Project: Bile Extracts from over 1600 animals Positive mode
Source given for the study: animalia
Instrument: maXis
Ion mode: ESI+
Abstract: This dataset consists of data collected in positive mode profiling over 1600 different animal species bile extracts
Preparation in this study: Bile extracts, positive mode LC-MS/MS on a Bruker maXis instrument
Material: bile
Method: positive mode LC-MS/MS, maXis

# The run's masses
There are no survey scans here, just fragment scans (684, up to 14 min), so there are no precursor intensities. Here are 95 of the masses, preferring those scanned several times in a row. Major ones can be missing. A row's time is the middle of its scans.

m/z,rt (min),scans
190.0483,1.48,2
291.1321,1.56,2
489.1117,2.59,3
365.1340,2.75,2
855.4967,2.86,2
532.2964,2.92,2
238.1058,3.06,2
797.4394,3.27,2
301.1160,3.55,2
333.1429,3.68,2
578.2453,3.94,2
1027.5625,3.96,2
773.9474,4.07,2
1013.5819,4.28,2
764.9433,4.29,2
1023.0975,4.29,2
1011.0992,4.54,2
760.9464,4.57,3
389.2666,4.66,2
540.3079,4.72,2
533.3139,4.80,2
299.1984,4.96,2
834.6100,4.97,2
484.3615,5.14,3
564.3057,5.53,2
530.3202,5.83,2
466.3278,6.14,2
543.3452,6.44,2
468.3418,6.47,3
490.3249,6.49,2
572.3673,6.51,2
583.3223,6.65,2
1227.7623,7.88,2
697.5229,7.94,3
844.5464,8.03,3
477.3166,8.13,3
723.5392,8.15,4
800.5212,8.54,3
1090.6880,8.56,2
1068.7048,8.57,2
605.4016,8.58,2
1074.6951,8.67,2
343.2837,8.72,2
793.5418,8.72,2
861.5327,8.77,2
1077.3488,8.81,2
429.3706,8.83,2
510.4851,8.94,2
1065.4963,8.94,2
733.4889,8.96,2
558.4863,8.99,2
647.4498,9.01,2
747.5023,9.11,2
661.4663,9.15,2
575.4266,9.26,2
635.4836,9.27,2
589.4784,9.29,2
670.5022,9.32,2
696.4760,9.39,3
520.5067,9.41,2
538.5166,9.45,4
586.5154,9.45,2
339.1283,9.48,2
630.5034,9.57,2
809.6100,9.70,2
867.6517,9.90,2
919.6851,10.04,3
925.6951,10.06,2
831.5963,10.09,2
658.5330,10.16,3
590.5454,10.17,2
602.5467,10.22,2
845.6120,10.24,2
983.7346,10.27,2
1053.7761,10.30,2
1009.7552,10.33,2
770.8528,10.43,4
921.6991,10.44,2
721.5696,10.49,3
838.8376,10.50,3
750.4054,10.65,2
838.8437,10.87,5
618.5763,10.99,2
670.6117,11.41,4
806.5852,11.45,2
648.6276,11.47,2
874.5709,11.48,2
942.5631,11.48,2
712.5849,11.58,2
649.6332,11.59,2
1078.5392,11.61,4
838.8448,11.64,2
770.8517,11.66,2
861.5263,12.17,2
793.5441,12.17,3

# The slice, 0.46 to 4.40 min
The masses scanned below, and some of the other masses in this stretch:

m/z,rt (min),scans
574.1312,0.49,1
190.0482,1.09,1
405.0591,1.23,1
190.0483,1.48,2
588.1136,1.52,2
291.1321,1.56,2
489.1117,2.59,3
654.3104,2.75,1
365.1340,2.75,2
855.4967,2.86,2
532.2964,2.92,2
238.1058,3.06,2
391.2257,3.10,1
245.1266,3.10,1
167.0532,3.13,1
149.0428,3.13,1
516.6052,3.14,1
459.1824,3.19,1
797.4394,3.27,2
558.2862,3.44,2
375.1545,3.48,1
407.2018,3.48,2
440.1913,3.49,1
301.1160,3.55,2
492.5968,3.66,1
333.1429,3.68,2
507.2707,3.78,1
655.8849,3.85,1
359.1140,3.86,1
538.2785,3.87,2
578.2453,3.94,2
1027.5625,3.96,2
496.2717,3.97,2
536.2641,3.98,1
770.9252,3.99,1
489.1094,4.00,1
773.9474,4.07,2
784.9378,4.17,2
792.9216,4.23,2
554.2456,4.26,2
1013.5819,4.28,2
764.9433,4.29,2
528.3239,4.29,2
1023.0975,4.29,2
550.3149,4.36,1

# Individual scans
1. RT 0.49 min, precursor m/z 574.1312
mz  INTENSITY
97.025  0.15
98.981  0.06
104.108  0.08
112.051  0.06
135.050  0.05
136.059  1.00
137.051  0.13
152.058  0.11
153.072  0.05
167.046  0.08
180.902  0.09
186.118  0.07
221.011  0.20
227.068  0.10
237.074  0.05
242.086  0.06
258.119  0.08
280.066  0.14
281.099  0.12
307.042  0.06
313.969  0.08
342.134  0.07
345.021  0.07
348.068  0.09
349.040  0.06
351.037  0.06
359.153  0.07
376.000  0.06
Ion C19H25N7O12P+, likely [M+H]+ of C19H24N7O12P; structure open. Confidence 0.72.
Structure candidates for C19H24N7O12P [M+H]+, most likely first:
Nc1ncnc2c1ncn2C1OC(CO)C(OP(=O)(O)OCC2OC(n3ccc(=O)[nH]c3=O)C(O)C2O)C1O, p=39%
Nc1ncnc2c1ncn2C1OC(CO)C(O)C1OP(=O)(O)OCC1OC(n2ccc(=O)[nH]c2=O)C(O)C1O, p=9%
Uridylyladenosine, Nc1ncnc2c1ncn2C1OC(COP(=O)(O)OC2C(CO)OC(n3ccc(=O)[nH]c3=O)C2O)C(O)C1O, p=7%
Nc1ncnc2c1ncn2C1OC(COP(=O)(O)OC2C(O)C(CO)OC2n2ccc(O)nc2=O)C(O)C1O, p=4%
other, p=41%

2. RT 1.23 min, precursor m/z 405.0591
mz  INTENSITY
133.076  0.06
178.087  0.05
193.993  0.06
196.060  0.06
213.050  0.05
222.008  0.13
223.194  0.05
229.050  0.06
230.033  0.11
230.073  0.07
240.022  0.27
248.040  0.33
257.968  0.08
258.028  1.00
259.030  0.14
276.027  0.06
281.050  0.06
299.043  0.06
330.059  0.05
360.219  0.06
Candidate ion formulas, none certain: C14H17N2O10S+, score 0.17. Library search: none.

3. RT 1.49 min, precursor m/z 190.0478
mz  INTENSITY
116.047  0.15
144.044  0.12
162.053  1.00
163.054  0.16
[M+H]+ of C10H7NO3, probably Kynurenic acid, O=C(O)c1cc(=O)c2ccccc2[nH]1. Confidence 0.80. Class: Quinolines and derivatives.
Peak formulas, by exact mass:
m/z 162.053 C9H8NO2+ loss of CO
m/z 144.044 C9H6NO+ loss of CH2O2
m/z 116.047 C8H6N+ loss of C2H2O3
Structure candidates for C10H7NO3 [M+H]+, most likely first:
Kynurenic acid, O=C(O)c1cc(=O)c2ccccc2[nH]1, p=80%
8-hydroxy-2-quinolinecarboxylic acid, O=C(O)c1ccc2cccc(O)c2n1, p=5%
other, p=15%

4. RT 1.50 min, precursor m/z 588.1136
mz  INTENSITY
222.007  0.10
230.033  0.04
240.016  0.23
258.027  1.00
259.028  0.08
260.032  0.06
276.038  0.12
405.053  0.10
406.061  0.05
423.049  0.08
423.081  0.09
Candidate ion formulas, none certain: C27H26NO12S+, score 0.16. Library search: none.

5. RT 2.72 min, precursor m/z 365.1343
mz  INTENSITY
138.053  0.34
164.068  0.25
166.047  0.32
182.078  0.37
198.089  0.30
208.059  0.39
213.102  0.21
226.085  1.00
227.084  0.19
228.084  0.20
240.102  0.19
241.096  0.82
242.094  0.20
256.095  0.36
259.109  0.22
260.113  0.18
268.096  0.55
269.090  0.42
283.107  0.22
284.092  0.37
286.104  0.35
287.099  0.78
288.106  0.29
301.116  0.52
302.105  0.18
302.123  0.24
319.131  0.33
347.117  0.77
Ion formula probably C17H21N2O7+. Another ion of the same compound would help confirm this. Confidence 0.81.
Peak formulas, by exact mass:
m/z 347.117 C17H19N2O6+ loss of H2O
m/z 301.116 C16H17N2O4+ loss of CH2O2 + H2O
m/z 288.106 C12H18NO7+ loss of C5H3N
m/z 287.099 C15H15N2O4+ loss of C2H6O3
m/z 286.104 C16H16NO4+ loss of CH5NO3
m/z 284.092 C16H14NO4+
m/z 283.107 C16H15N2O3+
m/z 269.090 C15H13N2O3+
m/z 268.096 C16H14NO3+
m/z 256.095 C15H14NO3+
m/z 241.096 C14H13N2O2+
m/z 240.102 C15H14NO2+
m/z 228.084 C10H14NO5+
m/z 227.084 C6H15N2O7+
m/z 226.085 C14H12NO2+
m/z 213.102 C13H13N2O+
m/z 208.059 C10H10NO4+
m/z 198.089 C13H12NO+
m/z 166.047 C8H8NO3+
m/z 164.068 C9H10NO2+
m/z 138.053 C7H8NO2+

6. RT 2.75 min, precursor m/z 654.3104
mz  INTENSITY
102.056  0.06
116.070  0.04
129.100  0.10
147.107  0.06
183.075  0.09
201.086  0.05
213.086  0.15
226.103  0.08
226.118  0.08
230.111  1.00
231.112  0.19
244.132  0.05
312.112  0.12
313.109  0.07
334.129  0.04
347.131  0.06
Small ions: 102.056 C4H8NO2+. No formula scored well. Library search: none.

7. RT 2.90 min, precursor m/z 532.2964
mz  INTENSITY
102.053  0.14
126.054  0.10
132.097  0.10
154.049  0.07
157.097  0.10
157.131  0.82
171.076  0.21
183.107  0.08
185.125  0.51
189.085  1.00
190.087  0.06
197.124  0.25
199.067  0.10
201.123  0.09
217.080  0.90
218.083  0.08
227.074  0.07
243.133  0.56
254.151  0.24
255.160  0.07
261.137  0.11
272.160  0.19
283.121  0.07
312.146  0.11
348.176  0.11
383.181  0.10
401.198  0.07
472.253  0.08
Ion formula probably C26H46NO8S+. A better scan would help confirm this. Some main peaks are unassigned, so the spectrum may be mixed.

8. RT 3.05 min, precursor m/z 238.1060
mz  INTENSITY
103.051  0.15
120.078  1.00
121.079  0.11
Ion C12H16NO4+, likely [M+H]+ of C12H15NO4; structure open. A better scan would help confirm this. Confidence 0.76.
Peak formulas, by exact mass:
m/z 120.078 C8H10N+
Structure candidates for C12H15NO4 [M+H]+, most likely first:
N-lactoyl-phenylalanine, CC(O)C(=O)NC(Cc1ccccc1)C(=O)O, p=19%
other, p=81%

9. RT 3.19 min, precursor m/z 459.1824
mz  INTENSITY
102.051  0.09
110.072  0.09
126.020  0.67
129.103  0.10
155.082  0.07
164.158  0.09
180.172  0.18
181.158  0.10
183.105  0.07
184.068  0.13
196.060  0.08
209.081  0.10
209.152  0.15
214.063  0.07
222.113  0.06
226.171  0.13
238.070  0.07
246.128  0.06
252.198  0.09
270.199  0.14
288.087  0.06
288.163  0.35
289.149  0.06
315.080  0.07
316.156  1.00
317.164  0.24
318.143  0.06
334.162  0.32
Ion C17H35N2O8S2+, likely [M+H]+ of C17H34N2O8S2; structure open. A better scan would help confirm this. Confidence 0.84.
Peak formulas, by exact mass:
m/z 316.156 C15H26NO4S+
m/z 315.080 C9H19N2O8S+
m/z 288.163 C14H26NO3S+
m/z 246.128 C15H20NS+
m/z 209.152 C13H21O2+
m/z 181.158 C12H21O+
m/z 180.172 C12H22N+
m/z 155.082 C7H11N2O2+
m/z 126.020 C2H8NO3S+
Structure candidates for C17H34N2O8S2 [M+H]+, most likely first:
O=C(CCCCCCCCCCCC(=O)NCCS(=O)(=O)O)NCCS(=O)(=O)O (in silico), p=16%
other, p=84%

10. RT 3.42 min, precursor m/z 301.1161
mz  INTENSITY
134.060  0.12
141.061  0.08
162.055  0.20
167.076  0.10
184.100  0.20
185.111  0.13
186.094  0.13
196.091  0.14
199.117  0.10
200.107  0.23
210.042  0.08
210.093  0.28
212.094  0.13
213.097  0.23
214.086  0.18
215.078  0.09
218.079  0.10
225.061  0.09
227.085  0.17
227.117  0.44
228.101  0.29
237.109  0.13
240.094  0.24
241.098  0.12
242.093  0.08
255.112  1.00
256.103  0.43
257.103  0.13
Ion formula C16H17N2O4+; adduct and structure open. A better scan would help confirm this. Confidence 0.95.
Peak formulas, by exact mass:
m/z 255.112 C15H15N2O2+ loss of CH2O2
m/z 228.101 C14H14NO2+ loss of C2H3NO2
m/z 227.117 C14H15N2O+ loss of C2H2O3
m/z 218.079 C12H12NO3+ loss of C4H5NO
m/z 215.078 C12H11N2O2+ loss of C4H6O2
m/z 214.086 C13H12NO2+ loss of C3H5NO2
m/z 200.107 C13H14NO+
m/z 162.055 C9H8NO2+
m/z 134.060 C8H8NO+
Structure candidates for C16H16N2O4 [M+H]+, most likely first:
C=CC1=C(C)C(=CC2=NC(=O)C(CCC(=O)O)=C2C)NC1=O, p=12%
CCc1cc(=O)n(C)c2c1C(=O)C1=C(NC(O)C=C1C)C2=O, p=3%
other, p=85%

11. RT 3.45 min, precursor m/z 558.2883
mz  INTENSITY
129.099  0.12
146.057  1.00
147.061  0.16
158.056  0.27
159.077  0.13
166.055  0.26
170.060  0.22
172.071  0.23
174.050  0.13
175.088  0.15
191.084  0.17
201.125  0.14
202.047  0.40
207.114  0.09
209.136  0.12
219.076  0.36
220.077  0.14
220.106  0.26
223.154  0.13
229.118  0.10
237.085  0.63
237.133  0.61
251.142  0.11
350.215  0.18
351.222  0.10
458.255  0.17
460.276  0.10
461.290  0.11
Ion formula probably C27H44NO11+. Another ion of the same compound would help confirm this. Confidence 0.67.
Peak formulas, by exact mass:
m/z 350.215 C16H32NO7+
m/z 251.142 C18H19O+
m/z 237.133 C10H21O6+
m/z 229.118 C15H17O2+
m/z 223.154 C10H23O5+
m/z 209.136 C9H21O5+
m/z 207.114 C16H15+
m/z 202.047 C11H8NO3+
m/z 201.125 C14H17O+
m/z 191.084 C15H11+
m/z 170.060 C11H8NO+
m/z 159.077 C11H11O+

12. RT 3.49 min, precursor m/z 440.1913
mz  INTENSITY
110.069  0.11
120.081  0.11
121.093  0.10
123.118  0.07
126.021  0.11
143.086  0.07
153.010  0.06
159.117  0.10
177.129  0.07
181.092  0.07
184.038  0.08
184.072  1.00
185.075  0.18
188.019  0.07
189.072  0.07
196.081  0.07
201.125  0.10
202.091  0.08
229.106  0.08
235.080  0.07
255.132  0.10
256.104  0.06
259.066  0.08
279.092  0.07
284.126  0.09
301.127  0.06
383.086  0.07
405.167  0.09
No formula scored well. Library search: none.

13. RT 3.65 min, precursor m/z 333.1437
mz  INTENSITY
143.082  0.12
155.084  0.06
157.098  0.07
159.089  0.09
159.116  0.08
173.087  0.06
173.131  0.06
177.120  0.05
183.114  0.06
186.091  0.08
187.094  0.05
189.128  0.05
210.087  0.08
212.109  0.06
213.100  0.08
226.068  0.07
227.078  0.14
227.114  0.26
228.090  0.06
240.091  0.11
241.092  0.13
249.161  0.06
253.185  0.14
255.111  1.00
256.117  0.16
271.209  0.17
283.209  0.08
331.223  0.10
Ion formula probably C17H21N2O5+. Confidence 0.59.
Peak formulas, by exact mass:
m/z 255.111 C15H15N2O2+ loss of C2H6O3
m/z 227.114 C14H15N2O+
m/z 227.078 C13H11N2O2+
m/z 226.068 C10H12NO5+
m/z 213.100 C13H13N2O+
m/z 187.094 C9H15O4+
m/z 186.091 C12H12NO+
m/z 183.114 C14H15+
m/z 173.131 C13H17+
m/z 159.116 C12H15+
m/z 159.089 C10H11N2+
m/z 157.098 C12H13+
m/z 155.084 C12H11+
Structure candidates for C17H20N2O5 [M+H]+, most likely first:
COC(=O)C1C(c2cccc(OC)c2)c2c([nH][nH]c2=O)CC1(C)O, p=39%
COC(=O)C1C(c2ccc(OC)cc2)c2c([nH][nH]c2=O)CC1(C)O, p=9%
COC(=O)C1C(c2ccccc2OC)c2c([nH][nH]c2=O)CC1(C)O, p=3%
other, p=49%

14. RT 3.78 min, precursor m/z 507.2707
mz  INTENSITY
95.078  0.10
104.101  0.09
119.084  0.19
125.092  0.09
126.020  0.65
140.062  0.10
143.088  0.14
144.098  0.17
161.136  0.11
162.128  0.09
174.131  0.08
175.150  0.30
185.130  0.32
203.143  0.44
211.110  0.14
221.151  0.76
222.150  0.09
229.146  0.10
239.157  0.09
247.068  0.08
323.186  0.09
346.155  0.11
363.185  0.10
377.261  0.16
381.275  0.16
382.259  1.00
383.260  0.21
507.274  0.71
Ion formula probably C23H43N2O8S+. Confidence 0.54.
Peak formulas, by exact mass:
m/z 507.274 C23H43N2O8S+ (precursor)
m/z 247.068 C12H11N2O4+
m/z 222.150 C10H24NO2S+
m/z 221.151 C14H21O2+
m/z 185.130 C14H17+
m/z 175.150 C10H23S+
m/z 174.131 C9H20NS+
m/z 162.128 C11H16N+
m/z 161.136 C9H21S+
m/z 143.088 C8H15S+
m/z 126.020 C2H8NO3S+
m/z 119.084 C9H11+
Structure candidates for C23H42N2O8S [M+H]+, most likely first:
C[N+](C)(C)CC(CC(=O)[O-])OC(=O)CCCCCCCC=CCCCC(=O)NCCS(=O)(=O)O (in silico), p=19%
other, p=81%

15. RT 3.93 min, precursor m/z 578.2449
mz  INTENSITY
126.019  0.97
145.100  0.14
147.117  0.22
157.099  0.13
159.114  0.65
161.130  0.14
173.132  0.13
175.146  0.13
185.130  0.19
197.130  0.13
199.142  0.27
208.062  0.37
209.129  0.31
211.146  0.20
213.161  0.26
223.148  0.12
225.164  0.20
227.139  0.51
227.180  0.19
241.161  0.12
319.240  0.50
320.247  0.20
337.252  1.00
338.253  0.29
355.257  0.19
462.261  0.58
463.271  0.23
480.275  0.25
Ion formula C26H44NO9S2+; adduct and structure open. Confidence 0.98.
Peak formulas, by exact mass:
m/z 480.275 C26H42NO5S+ loss of H2O4S
m/z 463.271 C23H43O7S+
m/z 355.257 C24H35O2+
m/z 241.161 C14H25OS+
m/z 227.139 C16H19O+
m/z 213.161 C16H21+
m/z 211.146 C16H19+
m/z 209.129 C16H17+
m/z 208.062 C7H14NO4S+
m/z 197.130 C15H17+
m/z 185.130 C14H17+
m/z 175.146 C13H19+
m/z 173.132 C13H17+
m/z 161.130 C12H17+
m/z 159.114 C12H15+
m/z 157.099 C12H13+
m/z 147.117 C11H15+
m/z 145.100 C11H13+

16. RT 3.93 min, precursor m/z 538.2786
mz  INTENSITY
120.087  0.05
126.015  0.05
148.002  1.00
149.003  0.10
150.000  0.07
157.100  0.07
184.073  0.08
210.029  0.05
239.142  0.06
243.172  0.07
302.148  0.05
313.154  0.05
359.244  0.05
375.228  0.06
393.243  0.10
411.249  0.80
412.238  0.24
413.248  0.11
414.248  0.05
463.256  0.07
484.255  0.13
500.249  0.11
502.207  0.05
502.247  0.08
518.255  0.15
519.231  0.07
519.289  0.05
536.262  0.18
[M+Na]+ of C26H45NO7S; a weak lead is Taurocholic acid, CC(CCC(=O)NCCS(=O)(=O)O)C1CCC2C3C(O)CC4CC(O)CCC4(C)C3CC(O)C12C or something close to it. Confidence 0.69. Class: Steroids and steroid derivatives.
Peak formulas, by exact mass:
m/z 313.154 C18H26NaOS+
m/z 157.100 C12H13+
m/z 126.015 C3H5NNaO3+
Structure candidates for C26H45NO7S [M+Na]+, most likely first:
Taurocholic acid, CC(CCC(=O)NCCS(=O)(=O)O)C1CCC2C3C(O)CC4CC(O)CCC4(C)C3CC(O)C12C, p=5%
taurohyocholic acid, CC(CCC(=O)NCCS(=O)(=O)O)C1CCC2C3C(O)C(O)C4CC(O)CCC4(C)C3CCC12C, p=5%
CC(CCC(=O)NCCS(=O)(=O)O)C1CCC2C3CC(O)C4CC(O)CCC4(C)C3CC(O)C12C, p=5%
CC(CCC(=O)NCCS(=O)(=O)O)C1CCC2C3(O)CCC4CC(O)CCC4(C)C3CC(O)C12C, p=4%
other, p=81%

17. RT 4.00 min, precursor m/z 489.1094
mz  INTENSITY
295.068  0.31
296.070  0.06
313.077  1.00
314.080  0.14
Ion formula probably C20H20F3N2O9+. Confidence 0.53. Class: Organooxygen compounds.
Peak formulas, by exact mass:
m/z 313.077 C14H12F3N2O3+
Structure candidates for C20H19F3N2O9 [M+H]+, most likely first:
Cc1c(Nc2ncc(O)cc2C(=O)OC2OC(C(=O)O)C(O)C(O)C2O)cccc1C(F)(F)F, p=14%
other, p=86%

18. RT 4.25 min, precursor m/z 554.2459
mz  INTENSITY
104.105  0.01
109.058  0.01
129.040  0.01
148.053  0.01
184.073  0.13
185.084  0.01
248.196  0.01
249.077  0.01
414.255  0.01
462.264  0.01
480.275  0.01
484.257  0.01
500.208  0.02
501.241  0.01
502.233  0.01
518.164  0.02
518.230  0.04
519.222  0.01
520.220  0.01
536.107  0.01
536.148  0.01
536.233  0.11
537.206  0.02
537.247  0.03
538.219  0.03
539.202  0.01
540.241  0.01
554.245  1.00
Losses from the precursor: H2O to 536.233, 3 H2O to 500.208. Small ions: 104.105 C5H14NO+. Candidate ion formulas, none certain: C34H36NO6+, score 0.31; C29H36N3O8+, score 0.14. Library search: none.

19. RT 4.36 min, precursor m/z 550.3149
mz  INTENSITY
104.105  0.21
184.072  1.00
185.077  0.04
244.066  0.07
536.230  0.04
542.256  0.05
Ion C26H49NO9P+, likely [M+H]+ of C26H48NO9P; structure open. Confidence 0.82.
Peak formulas, by exact mass:
m/z 184.072 C5H15NO4P+
m/z 104.105 C5H14NO+

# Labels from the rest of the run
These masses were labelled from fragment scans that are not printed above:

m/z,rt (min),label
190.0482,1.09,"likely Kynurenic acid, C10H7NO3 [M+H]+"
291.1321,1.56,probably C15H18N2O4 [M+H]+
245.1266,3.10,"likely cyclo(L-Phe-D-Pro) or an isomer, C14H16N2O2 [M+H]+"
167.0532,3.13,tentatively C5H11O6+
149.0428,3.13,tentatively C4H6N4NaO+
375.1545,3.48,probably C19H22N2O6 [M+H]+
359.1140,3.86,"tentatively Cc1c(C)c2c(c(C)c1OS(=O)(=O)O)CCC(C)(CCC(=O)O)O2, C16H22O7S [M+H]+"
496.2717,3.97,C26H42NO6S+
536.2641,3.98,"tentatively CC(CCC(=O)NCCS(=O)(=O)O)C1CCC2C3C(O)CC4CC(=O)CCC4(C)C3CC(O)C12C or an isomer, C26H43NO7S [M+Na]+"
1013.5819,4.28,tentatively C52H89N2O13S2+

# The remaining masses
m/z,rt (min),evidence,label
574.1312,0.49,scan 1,probably C19H24N7O12P [M+H]+
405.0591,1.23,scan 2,unlabelled
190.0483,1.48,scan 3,"likely Kynurenic acid, C10H7NO3 [M+H]+"
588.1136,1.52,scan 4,unlabelled
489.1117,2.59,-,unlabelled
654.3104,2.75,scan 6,unlabelled
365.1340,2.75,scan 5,tentatively C17H21N2O7+
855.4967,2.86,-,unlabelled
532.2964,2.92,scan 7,tentatively C26H46NO8S+ (the spectrum may be mixed)
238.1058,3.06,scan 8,probably C12H15NO4 [M+H]+
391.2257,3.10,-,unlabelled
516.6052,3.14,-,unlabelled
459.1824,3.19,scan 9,probably C17H34N2O8S2 [M+H]+
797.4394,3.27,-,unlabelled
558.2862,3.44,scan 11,tentatively C27H44NO11+
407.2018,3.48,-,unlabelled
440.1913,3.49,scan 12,unlabelled
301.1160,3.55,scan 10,probably C16H17N2O4+
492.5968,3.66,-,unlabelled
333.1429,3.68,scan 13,tentatively C17H21N2O5+
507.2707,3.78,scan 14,tentatively C23H43N2O8S+
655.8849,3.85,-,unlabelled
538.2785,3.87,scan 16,"tentatively Taurocholic acid or an isomer, C26H45NO7S [M+Na]+"
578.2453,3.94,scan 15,C26H44NO9S2+
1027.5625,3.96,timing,probably [2M+H]+ of the molecule that gives 536.2641 (C26H43NO7S)
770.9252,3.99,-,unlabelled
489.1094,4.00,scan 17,tentatively C20H20F3N2O9+
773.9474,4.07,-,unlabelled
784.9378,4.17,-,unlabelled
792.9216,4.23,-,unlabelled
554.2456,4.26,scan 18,unlabelled
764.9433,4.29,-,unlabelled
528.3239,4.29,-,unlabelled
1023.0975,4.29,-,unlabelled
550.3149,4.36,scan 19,probably C26H48NO9P [M+H]+

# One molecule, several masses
- At 3.98 min, 2 masses probably come from one molecule, tentatively CC(CCC(=O)NCCS(=O)(=O)O)C1CCC2C3C(O)CC4CC(=O)CCC4(C)C3CC(O)C12C or an isomer (C26H43NO7S): 536.2641 [M+Na]+ and 1027.5625 [2M+H]+.